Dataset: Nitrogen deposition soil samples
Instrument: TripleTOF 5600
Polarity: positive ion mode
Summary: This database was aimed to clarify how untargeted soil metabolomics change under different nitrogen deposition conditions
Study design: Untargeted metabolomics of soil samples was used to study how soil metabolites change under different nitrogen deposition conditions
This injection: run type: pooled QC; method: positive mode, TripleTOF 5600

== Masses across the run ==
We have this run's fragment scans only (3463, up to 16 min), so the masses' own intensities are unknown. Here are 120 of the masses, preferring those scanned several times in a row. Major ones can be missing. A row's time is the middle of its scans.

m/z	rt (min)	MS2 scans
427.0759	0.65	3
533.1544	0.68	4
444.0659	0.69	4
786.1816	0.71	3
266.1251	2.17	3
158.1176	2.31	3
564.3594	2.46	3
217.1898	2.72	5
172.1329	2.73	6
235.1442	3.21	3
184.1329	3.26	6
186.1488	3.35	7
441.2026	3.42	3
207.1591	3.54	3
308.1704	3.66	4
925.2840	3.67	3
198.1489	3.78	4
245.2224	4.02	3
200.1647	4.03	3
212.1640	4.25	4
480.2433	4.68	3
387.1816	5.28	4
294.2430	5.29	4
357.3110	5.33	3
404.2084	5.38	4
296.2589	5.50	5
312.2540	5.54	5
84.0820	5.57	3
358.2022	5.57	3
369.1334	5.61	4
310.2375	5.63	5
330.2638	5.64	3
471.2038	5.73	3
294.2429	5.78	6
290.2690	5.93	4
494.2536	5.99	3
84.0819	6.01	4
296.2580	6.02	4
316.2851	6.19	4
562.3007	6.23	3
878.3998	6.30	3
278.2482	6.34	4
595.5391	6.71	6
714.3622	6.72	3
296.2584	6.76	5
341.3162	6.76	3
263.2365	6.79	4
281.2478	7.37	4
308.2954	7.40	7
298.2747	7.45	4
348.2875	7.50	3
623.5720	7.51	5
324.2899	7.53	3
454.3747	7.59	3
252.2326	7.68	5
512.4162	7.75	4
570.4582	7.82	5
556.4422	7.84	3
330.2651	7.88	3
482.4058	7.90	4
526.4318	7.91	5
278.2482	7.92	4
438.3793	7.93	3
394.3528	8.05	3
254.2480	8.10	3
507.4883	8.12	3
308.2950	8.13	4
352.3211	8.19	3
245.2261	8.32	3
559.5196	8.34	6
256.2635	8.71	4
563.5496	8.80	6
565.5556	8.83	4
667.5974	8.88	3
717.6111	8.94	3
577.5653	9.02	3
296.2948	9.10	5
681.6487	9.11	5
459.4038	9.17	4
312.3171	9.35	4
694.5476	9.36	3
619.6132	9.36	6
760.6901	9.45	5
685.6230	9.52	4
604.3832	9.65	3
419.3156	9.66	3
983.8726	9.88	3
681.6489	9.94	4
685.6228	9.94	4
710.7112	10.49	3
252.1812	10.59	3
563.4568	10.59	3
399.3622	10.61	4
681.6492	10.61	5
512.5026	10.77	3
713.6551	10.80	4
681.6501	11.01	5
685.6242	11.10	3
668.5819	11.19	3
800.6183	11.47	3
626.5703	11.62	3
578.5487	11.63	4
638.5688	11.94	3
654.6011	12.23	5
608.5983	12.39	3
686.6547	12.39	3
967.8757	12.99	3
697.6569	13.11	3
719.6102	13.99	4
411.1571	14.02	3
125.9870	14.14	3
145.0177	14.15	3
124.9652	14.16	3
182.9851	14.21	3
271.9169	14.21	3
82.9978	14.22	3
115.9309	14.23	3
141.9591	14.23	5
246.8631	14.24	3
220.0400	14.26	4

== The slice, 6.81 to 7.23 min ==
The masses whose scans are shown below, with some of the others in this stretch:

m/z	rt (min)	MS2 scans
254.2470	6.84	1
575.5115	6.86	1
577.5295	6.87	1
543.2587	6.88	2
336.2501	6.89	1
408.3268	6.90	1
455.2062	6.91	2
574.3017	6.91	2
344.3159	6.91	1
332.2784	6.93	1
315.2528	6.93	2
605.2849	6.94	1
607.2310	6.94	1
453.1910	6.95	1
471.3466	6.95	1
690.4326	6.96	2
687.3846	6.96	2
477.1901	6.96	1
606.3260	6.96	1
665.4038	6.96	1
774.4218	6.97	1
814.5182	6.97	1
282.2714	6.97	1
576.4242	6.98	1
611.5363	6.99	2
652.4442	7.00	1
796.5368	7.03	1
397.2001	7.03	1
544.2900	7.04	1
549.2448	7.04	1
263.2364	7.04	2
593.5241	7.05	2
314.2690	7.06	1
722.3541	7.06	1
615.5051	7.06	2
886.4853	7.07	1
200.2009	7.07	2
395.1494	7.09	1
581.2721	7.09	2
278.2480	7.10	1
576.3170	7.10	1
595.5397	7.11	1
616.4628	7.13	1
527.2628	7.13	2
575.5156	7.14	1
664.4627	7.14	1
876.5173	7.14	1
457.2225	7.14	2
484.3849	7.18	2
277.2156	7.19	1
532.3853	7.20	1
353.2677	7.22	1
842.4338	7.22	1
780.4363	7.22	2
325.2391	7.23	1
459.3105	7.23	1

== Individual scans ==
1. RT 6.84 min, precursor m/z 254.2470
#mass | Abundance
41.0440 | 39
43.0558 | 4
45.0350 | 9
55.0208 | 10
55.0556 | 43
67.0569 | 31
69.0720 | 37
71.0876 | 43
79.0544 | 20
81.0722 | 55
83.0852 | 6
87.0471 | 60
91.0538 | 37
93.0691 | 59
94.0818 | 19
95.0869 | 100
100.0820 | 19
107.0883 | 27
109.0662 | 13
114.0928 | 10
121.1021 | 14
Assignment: C16H32NO+; most likely C16H31NO as [M+H]+. No structure assigned.

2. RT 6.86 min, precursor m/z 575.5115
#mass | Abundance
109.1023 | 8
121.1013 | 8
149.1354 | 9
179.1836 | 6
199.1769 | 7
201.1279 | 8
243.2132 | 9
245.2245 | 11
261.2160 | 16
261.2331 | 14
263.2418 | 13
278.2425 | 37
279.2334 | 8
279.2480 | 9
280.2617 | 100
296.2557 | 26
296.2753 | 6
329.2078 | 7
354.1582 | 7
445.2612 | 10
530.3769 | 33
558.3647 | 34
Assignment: Low-mass fragments fit 121.1013 C9H13+, 109.1023 C8H13+. No formula scored well. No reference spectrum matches.

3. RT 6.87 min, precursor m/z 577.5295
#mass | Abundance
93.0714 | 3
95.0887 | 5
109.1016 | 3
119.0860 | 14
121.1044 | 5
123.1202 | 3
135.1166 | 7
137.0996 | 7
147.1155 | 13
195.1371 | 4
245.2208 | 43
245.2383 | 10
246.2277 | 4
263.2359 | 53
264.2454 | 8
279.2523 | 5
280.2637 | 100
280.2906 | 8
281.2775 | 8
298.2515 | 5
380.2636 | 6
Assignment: Ion formula probably C36H69N2O3+. Confidence 0.65.
Assigned peaks: 298.2515 C21H32N+; 280.2637 C18H34NO+; 263.2359 C18H31O+; 245.2208 C13H29N2O2+; 195.1371 C12H19O2+; 135.1166 C10H15+; 119.0860 C9H11+

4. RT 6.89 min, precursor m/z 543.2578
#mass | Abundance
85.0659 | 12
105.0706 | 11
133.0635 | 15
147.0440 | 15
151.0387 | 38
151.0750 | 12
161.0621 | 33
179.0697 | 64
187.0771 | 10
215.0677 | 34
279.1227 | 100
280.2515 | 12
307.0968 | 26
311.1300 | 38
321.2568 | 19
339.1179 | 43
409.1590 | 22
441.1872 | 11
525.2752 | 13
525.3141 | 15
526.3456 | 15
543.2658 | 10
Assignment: Low-mass fragments fit 105.0706 C8H9+, 85.0659 C5H9O+. No formula scored well. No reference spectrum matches.

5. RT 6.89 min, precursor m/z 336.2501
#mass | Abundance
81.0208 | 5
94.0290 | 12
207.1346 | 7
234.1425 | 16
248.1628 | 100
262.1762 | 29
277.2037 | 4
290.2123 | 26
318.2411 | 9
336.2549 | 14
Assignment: Ion formula probably C20H34NO3+. A better scan would help confirm this. Confidence 0.62.
Assigned peaks: 336.2549 C20H34NO3+ precursor; 318.2411 C20H32NO2+ loss of H2O; 290.2123 C18H28NO2+ loss of C2H6O; 248.1628 C15H22NO2+ loss of C5H12O; 94.0290 C5H4NO+

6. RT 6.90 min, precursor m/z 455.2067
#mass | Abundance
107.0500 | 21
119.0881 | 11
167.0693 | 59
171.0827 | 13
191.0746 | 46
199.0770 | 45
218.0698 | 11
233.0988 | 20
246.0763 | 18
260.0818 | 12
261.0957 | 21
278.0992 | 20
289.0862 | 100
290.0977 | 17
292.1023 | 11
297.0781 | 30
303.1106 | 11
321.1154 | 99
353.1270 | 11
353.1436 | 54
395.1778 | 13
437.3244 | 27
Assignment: Ion formula probably C26H31O7+. A better scan would help confirm this. Much of the strong signal is not assigned to this ion.

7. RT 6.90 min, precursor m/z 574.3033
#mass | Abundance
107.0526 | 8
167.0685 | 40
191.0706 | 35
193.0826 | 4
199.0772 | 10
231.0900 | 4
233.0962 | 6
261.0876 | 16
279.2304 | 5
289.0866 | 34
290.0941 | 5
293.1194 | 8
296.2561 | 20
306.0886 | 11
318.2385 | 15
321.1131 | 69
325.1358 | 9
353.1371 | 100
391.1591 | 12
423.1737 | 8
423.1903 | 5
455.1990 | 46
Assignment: C31H44NO9+; most likely C31H40O9 as [M+NH4]+. No structure assigned. Confidence 0.97.
Assigned peaks: 353.1371 C21H21O5+; 293.1194 C19H17O3+; 289.0866 C19H13O3+; 279.2304 C18H31O2+; 233.0962 C17H13O+; 199.0772 C13H11O2+; 191.0706 C11H11O3+
Structure candidates for C31H40O9 [M+NH4]+, most likely first: COc1cc(C2Oc3c(OC)cc(C=CCOC(=O)CC(C)C)cc3C2COC(=O)CC(C)C)cc(OC)c1O (in silico) 16%; COc1cc(C2Oc3cc(C=CCOC(=O)CC(C)C)cc(C)c3OC2COC(=O)CC(C)C)cc(OC)c1O 3%; other 81%

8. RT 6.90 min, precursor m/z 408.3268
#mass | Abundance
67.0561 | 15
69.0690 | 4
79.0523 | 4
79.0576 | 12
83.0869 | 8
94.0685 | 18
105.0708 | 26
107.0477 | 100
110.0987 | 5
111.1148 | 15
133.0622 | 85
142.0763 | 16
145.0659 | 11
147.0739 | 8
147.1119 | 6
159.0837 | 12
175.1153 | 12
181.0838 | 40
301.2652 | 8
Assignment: Low-mass fragments fit 147.1119 C6H15N2O2+, 105.0708 C8H9+, 83.0869 C6H11+. No formula scored well. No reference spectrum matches.

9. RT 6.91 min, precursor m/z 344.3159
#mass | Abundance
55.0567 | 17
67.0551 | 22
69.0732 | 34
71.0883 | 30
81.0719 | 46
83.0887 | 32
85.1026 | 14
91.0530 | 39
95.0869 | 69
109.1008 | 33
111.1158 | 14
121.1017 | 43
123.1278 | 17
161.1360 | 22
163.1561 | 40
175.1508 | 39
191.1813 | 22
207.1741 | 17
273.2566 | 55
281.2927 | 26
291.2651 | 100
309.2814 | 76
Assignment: The ion is C20H42NO3+. A better scan would help confirm this.

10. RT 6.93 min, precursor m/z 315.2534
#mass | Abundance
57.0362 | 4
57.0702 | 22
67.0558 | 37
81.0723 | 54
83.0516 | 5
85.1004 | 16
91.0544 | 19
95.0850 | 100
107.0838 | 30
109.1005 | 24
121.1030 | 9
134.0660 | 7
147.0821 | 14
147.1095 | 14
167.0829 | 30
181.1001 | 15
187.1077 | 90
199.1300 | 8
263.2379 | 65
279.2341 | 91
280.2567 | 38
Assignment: C18H35O4+; most likely C18H34O4 as [M+H]+. No structure assigned.

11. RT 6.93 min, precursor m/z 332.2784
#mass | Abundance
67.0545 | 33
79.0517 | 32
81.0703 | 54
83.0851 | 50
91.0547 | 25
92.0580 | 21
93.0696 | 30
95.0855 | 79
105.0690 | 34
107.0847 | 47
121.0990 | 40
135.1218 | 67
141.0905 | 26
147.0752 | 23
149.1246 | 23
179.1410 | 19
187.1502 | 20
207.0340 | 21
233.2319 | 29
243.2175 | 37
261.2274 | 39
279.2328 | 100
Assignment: The ion is C18H38NO4+. Confidence 0.96.
Assigned peaks: 279.2328 C18H31O2+ loss of 2 H2O + NH3; 141.0905 C8H13O2+; 107.0847 C8H11+; 105.0690 C8H9+; 95.0855 C7H11+; 93.0696 C7H9+; 91.0547 C7H7+; 83.0851 C6H11+; 81.0703 C6H9+; 67.0545 C5H7+

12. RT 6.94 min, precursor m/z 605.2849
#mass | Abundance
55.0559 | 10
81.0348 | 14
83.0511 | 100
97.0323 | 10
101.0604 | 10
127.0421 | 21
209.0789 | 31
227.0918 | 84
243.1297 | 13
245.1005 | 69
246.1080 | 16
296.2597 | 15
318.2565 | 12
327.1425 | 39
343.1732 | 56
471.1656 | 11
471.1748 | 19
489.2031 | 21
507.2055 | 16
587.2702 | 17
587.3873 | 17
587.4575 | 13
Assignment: Low-mass fragments fit 81.0348 C5H5O+. No formula scored well. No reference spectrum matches.

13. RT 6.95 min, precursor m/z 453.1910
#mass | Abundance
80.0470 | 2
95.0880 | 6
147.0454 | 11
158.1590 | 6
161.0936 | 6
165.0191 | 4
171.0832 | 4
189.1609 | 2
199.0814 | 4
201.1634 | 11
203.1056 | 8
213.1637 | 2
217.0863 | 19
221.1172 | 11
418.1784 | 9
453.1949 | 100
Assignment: Ion formula probably C26H29O7+. A better scan would help confirm this. Confidence 0.79.
Assigned peaks: 453.1949 C26H29O7+ precursor; 221.1172 C13H17O3+; 217.0863 C13H13O3+; 213.1637 C16H21+; 203.1056 C13H15O2+; 201.1634 C15H21+; 199.0814 C6H15O7+; 165.0191 C8H5O4+; 147.0454 C9H7O2+

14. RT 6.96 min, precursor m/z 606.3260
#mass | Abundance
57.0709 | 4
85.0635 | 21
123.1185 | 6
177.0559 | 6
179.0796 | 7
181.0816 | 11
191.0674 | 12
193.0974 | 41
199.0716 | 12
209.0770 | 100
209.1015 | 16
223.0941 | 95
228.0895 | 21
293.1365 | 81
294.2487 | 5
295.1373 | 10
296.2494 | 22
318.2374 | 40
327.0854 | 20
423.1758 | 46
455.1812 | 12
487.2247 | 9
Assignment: The ion is C32H48NO10+. A better scan would help confirm this. Much of the strong signal is not assigned to this ion.

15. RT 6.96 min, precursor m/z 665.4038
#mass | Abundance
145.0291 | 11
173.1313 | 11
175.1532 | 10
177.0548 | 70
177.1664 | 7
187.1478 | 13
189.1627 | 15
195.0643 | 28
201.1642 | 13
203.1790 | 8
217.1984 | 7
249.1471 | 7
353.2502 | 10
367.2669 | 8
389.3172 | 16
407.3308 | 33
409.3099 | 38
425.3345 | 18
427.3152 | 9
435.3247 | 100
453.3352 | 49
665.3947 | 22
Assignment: C40H57O8+; most likely C40H56O8 as [M+H]+. No structure assigned. Confidence 0.95.
Assigned peaks: 453.3352 C30H45O3+; 435.3247 C30H43O2+; 409.3099 C28H41O2+; 407.3308 C29H43O+; 367.2669 C18H39O7+; 353.2502 C24H33O2+; 249.1471 C15H21O3+; 203.1790 C15H23+; 201.1642 C15H21+; 195.0643 C10H11O4+; 189.1627 C14H21+; 187.1478 C14H19+; 177.0548 C10H9O3+; 173.1313 C13H17+; 145.0291 C9H5O2+
Structure candidates for C40H56O8 [M+H]+, most likely first: 3-O-trans-Feruloyleuscaphic acid, COc1cc(C=CC(=O)OC2C(O)CC3(C)C(CCC4(C)C3CC=C3C5C(C(=O)O)(CCC(C)C5(C)O)CCC34C)C2(C)C)ccc1O 8%; COc1cc(C=CC(=O)OCC2(C)C(O)CCC3(C)C2CCC2(C)C3CC=C3C4C(C(=O)O)(CCC(C)C4(C)O)CCC32C)ccc1O 4%; other 88%

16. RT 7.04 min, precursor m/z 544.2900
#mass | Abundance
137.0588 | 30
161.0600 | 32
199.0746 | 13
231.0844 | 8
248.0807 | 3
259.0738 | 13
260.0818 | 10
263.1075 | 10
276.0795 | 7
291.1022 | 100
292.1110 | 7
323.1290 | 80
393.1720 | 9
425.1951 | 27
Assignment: C30H42NO8+; most likely C30H38O8 as [M+NH4]+. No structure assigned. Confidence 0.99. Likely class: 2-arylbenzofuran flavonoids.
Assigned peaks: 425.1951 C25H29O6+; 323.1290 C20H19O4+; 292.1110 C22H14N+; 291.1022 C19H15O3+; 263.1075 C18H15O2+; 259.0738 C18H11O2+; 199.0746 C13H11O2+; 161.0600 C10H9O2+; 137.0588 C8H9O2+
Structure candidates for C30H38O8 [M+NH4]+, most likely first: COc1cc(C2Oc3c(OC)cc(C=CCOC(=O)CC(C)C)cc3C2COC(=O)CC(C)C)ccc1O 49%; other 51%

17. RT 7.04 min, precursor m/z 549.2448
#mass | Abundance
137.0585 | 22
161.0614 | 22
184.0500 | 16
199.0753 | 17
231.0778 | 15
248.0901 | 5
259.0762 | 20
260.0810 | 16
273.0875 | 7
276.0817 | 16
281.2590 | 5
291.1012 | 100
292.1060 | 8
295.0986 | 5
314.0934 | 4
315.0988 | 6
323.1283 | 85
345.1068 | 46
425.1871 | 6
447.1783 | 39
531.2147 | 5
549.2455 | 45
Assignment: Elutes with scan 16, and together they fit one molecule, C30H38O8, as [M+NH4]+ there and [M+Na]+ here. [M+Na]+ of C30H38O8, probably COc1cc(C2Oc3c(OC)cc(C=CCOC(=O)CC(C)C)cc3C2COC(=O)CC(C)C)ccc1O. Confidence 0.73.
Assigned peaks: 549.2455 C30H38NaO8+ precursor; 315.0988 C19H16NaO3+; 295.0986 C18H15O4+; 273.0875 C17H14NaO2+; 259.0762 C18H11O2+; 231.0778 C15H12NaO+; 199.0753 C13H11O2+; 137.0585 C6H10NaO2+
Structure candidates for C30H38O8 [M+Na]+, most likely first: COc1cc(C2Oc3c(OC)cc(C=CCOC(=O)CC(C)C)cc3C2COC(=O)CC(C)C)ccc1O 73%; other 27%

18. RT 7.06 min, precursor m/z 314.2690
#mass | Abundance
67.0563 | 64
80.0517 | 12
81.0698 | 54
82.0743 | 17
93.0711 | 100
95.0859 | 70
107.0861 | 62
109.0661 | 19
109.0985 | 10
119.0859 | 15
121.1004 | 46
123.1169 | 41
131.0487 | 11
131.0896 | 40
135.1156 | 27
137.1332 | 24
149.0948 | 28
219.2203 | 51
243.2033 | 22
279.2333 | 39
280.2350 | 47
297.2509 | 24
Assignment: The ion is C18H36NO3+. Confidence 0.99.
Assigned peaks: 279.2333 C18H31O2+ loss of H2O + NH3; 137.1332 C10H17+; 123.1169 C9H15+; 121.1004 C9H13+; 119.0859 C9H11+; 109.0661 C7H9O+; 107.0861 C8H11+; 95.0859 C7H11+; 93.0711 C7H9+; 81.0698 C6H9+

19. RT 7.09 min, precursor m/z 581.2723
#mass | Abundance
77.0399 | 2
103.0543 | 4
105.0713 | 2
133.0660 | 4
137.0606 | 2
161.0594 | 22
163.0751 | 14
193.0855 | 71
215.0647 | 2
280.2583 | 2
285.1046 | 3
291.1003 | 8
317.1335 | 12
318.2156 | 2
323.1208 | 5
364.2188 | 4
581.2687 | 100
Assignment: Tentatively COc1cc(C(OC)C(COC(=O)CC(C)C)Oc2ccc(C=CCOC(=O)CC(C)C)cc2OC)ccc1O (C31H42O9, [M+Na]+). Confidence 0.52.
Assigned peaks: 581.2687 C31H42NaO9+ precursor; 317.1335 C25H17+; 193.0855 C11H13O3+; 163.0751 C10H11O2+; 161.0594 C10H9O2+; 133.0660 C9H9O+; 103.0543 C8H7+
Structure candidates for C31H42O9 [M+Na]+, most likely first: COc1cc(C(OC)C(COC(=O)CC(C)C)Oc2ccc(C=CCOC(=O)CC(C)C)cc2OC)ccc1O 52%; other 48%

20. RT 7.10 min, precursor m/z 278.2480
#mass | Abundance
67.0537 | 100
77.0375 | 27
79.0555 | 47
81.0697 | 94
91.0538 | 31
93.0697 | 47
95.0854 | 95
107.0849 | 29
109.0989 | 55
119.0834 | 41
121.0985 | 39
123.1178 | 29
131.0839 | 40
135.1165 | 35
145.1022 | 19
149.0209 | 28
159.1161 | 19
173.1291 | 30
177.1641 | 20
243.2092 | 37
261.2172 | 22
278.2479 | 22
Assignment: The ion is C18H32NO+. Confidence 0.98.
Assigned peaks: 278.2479 C18H32NO+ precursor; 243.2092 C18H27+ loss of H2O + NH3; 177.1641 C13H21+; 145.1022 C11H13+; 135.1165 C10H15+; 123.1178 C9H15+; 107.0849 C8H11+; 95.0854 C7H11+; 93.0697 C7H9+; 91.0538 C7H7+; 81.0697 C6H9+; 79.0555 C6H7+; 77.0375 C6H5+; 67.0537 C5H7+

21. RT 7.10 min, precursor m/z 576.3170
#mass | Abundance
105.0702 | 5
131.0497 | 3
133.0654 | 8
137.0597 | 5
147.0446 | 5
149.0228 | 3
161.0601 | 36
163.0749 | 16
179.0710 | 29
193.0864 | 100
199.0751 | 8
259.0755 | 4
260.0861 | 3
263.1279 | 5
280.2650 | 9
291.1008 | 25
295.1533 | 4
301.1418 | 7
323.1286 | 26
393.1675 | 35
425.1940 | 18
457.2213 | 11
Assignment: Elutes with scan 19, and the two masses fit one molecule, C31H42O9, as [M+Na]+ there and [M+NH4]+ here. That would make the ion C31H46NO9+.
Assigned peaks: 457.2213 C26H33O7+; 301.1418 C18H21O4+; 291.1008 C19H15O3+; 280.2650 C18H34NO+; 263.1279 C15H19O4+; 199.0751 C13H11O2+; 193.0864 C11H13O3+; 179.0710 C10H11O3+; 163.0749 C10H11O2+; 161.0601 C10H9O2+; 147.0446 C9H7O2+; 137.0597 C8H9O2+; 133.0654 C9H9O+; 105.0702 C8H9+
Structure candidates for C31H42O9 [M+NH4]+, most likely first: COc1cc(C(OC)C(COC(=O)CC(C)C)Oc2ccc(C=CCOC(=O)CC(C)C)cc2OC)ccc1O 13%; other 87%

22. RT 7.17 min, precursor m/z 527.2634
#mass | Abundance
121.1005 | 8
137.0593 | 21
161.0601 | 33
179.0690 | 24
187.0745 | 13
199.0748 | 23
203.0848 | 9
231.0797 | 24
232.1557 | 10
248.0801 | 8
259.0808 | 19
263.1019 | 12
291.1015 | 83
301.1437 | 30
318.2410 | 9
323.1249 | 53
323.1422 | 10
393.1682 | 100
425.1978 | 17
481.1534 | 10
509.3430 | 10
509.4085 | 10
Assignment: C30H39O8+; most likely C30H38O8 as [M+H]+. No structure assigned. Confidence 0.94. Likely class: 2-arylbenzofuran flavonoids.
Assigned peaks: 425.1978 C25H29O6+; 393.1682 C24H25O5+; 301.1437 C18H21O4+; 291.1015 C19H15O3+; 259.0808 C11H15O7+; 231.0797 C17H11O+; 203.0848 C16H11+; 199.0748 C13H11O2+; 187.0745 C12H11O2+; 179.0690 C10H11O3+; 161.0601 C10H9O2+; 137.0593 C8H9O2+; 121.1005 C9H13+
Structure candidates for C30H38O8 [M+H]+, most likely first: COc1cc(C2Oc3c(OC)cc(C=CCOC(=O)CC(C)C)cc3C2COC(=O)CC(C)C)ccc1O 43%; other 57%

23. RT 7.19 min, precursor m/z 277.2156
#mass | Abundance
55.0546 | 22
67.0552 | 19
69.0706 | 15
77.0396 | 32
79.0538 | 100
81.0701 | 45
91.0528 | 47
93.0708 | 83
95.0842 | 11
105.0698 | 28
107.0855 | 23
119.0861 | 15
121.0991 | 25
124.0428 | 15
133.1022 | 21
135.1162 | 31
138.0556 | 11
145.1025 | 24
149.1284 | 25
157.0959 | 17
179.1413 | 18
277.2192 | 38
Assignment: The ion is C18H29O2+. Possibly formed in the source. Confidence 1.00.
Assigned peaks: 277.2192 C18H29O2+ precursor; 145.1025 C11H13+; 135.1162 C10H15+; 133.1022 C10H13+; 119.0861 C9H11+; 107.0855 C8H11+; 105.0698 C8H9+; 93.0708 C7H9+; 81.0701 C6H9+; 79.0538 C6H7+; 77.0396 C6H5+; 69.0706 C5H9+; 67.0552 C5H7+; 55.0546 C4H7+

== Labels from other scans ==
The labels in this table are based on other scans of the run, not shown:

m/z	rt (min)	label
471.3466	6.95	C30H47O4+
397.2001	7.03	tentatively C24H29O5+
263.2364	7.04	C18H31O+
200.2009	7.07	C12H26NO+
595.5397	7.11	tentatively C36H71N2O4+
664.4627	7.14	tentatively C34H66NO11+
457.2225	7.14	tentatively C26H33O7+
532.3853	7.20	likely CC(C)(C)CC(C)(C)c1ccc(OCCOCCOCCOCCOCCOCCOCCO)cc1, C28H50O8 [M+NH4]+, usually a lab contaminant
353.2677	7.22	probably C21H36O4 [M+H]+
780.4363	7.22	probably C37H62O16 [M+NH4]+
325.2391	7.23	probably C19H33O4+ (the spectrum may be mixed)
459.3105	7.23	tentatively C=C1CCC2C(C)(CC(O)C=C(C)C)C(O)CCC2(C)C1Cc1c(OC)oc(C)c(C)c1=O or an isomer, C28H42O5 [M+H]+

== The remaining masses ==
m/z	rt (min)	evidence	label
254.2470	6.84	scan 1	probably C16H31NO [M+H]+
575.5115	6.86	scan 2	unassigned
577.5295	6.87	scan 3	tentatively C36H69N2O3+
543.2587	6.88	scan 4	unassigned
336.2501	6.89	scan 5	tentatively C20H34NO3+
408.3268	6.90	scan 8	unassigned
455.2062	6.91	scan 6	tentatively C26H31O7+ (the spectrum may be mixed)
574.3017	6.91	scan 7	probably C31H40O9 [M+NH4]+
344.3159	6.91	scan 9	probably C20H42NO3+
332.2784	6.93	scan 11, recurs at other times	C18H38NO4+ (perhaps background, or a peak's tail)
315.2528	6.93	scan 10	probably C18H34O4 [M+H]+
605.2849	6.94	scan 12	unassigned
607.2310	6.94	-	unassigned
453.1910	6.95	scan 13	tentatively C26H29O7+
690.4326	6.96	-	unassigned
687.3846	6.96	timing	probably [M+Na]+ of the molecule that gives 665.4038 (C40H56O8)
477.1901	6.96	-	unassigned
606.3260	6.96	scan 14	probably C32H48NO10+ (the spectrum may be mixed)
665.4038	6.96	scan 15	probably C40H56O8 [M+H]+
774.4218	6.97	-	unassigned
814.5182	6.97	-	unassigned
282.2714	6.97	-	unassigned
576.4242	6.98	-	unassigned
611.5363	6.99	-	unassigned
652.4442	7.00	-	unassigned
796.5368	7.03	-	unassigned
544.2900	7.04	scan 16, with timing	probably [M+NH4]+ of the molecule that gives 549.2448 (C30H38O8)
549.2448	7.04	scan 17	likely COc1cc(C2Oc3c(OC)cc(C=CCOC(=O)CC(C)C)cc3C2COC(=O)CC(C)C)ccc1O, C30H38O8 [M+Na]+
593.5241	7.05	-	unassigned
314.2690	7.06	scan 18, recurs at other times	C18H36NO3+ (perhaps background, or a peak's tail)
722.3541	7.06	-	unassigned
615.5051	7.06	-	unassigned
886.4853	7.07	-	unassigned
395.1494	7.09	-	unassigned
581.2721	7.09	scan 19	tentatively COc1cc(C(OC)C(COC(=O)CC(C)C)Oc2ccc(C=CCOC(=O)CC(C)C)cc2OC)ccc1O, C31H42O9 [M+Na]+
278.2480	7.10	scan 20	C18H32NO+
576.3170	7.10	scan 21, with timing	probably [M+NH4]+ of the molecule that gives 581.2721 (C31H42O9)
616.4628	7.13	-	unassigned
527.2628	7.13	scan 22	probably C30H38O8 [M+H]+
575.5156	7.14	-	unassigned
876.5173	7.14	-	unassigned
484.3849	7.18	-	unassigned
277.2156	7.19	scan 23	C18H29O2+
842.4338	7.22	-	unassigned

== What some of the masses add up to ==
- At 6.96 min, 2 masses probably come from one molecule, C40H56O8: 665.4038 [M+H]+ and 687.3846 [M+Na]+.
- At 7.04 min, 2 masses probably come from one molecule, likely COc1cc(C2Oc3c(OC)cc(C=CCOC(=O)CC(C)C)cc3C2COC(=O)CC(C)C)ccc1O (C30H38O8): 549.2448 [M+Na]+ and 544.2900 [M+NH4]+.
- At 7.09 min, 2 masses probably come from one molecule, tentatively COc1cc(C(OC)C(COC(=O)CC(C)C)Oc2ccc(C=CCOC(=O)CC(C)C)cc2OC)ccc1O (C31H42O9): 581.2721 [M+Na]+ and 576.3170 [M+NH4]+.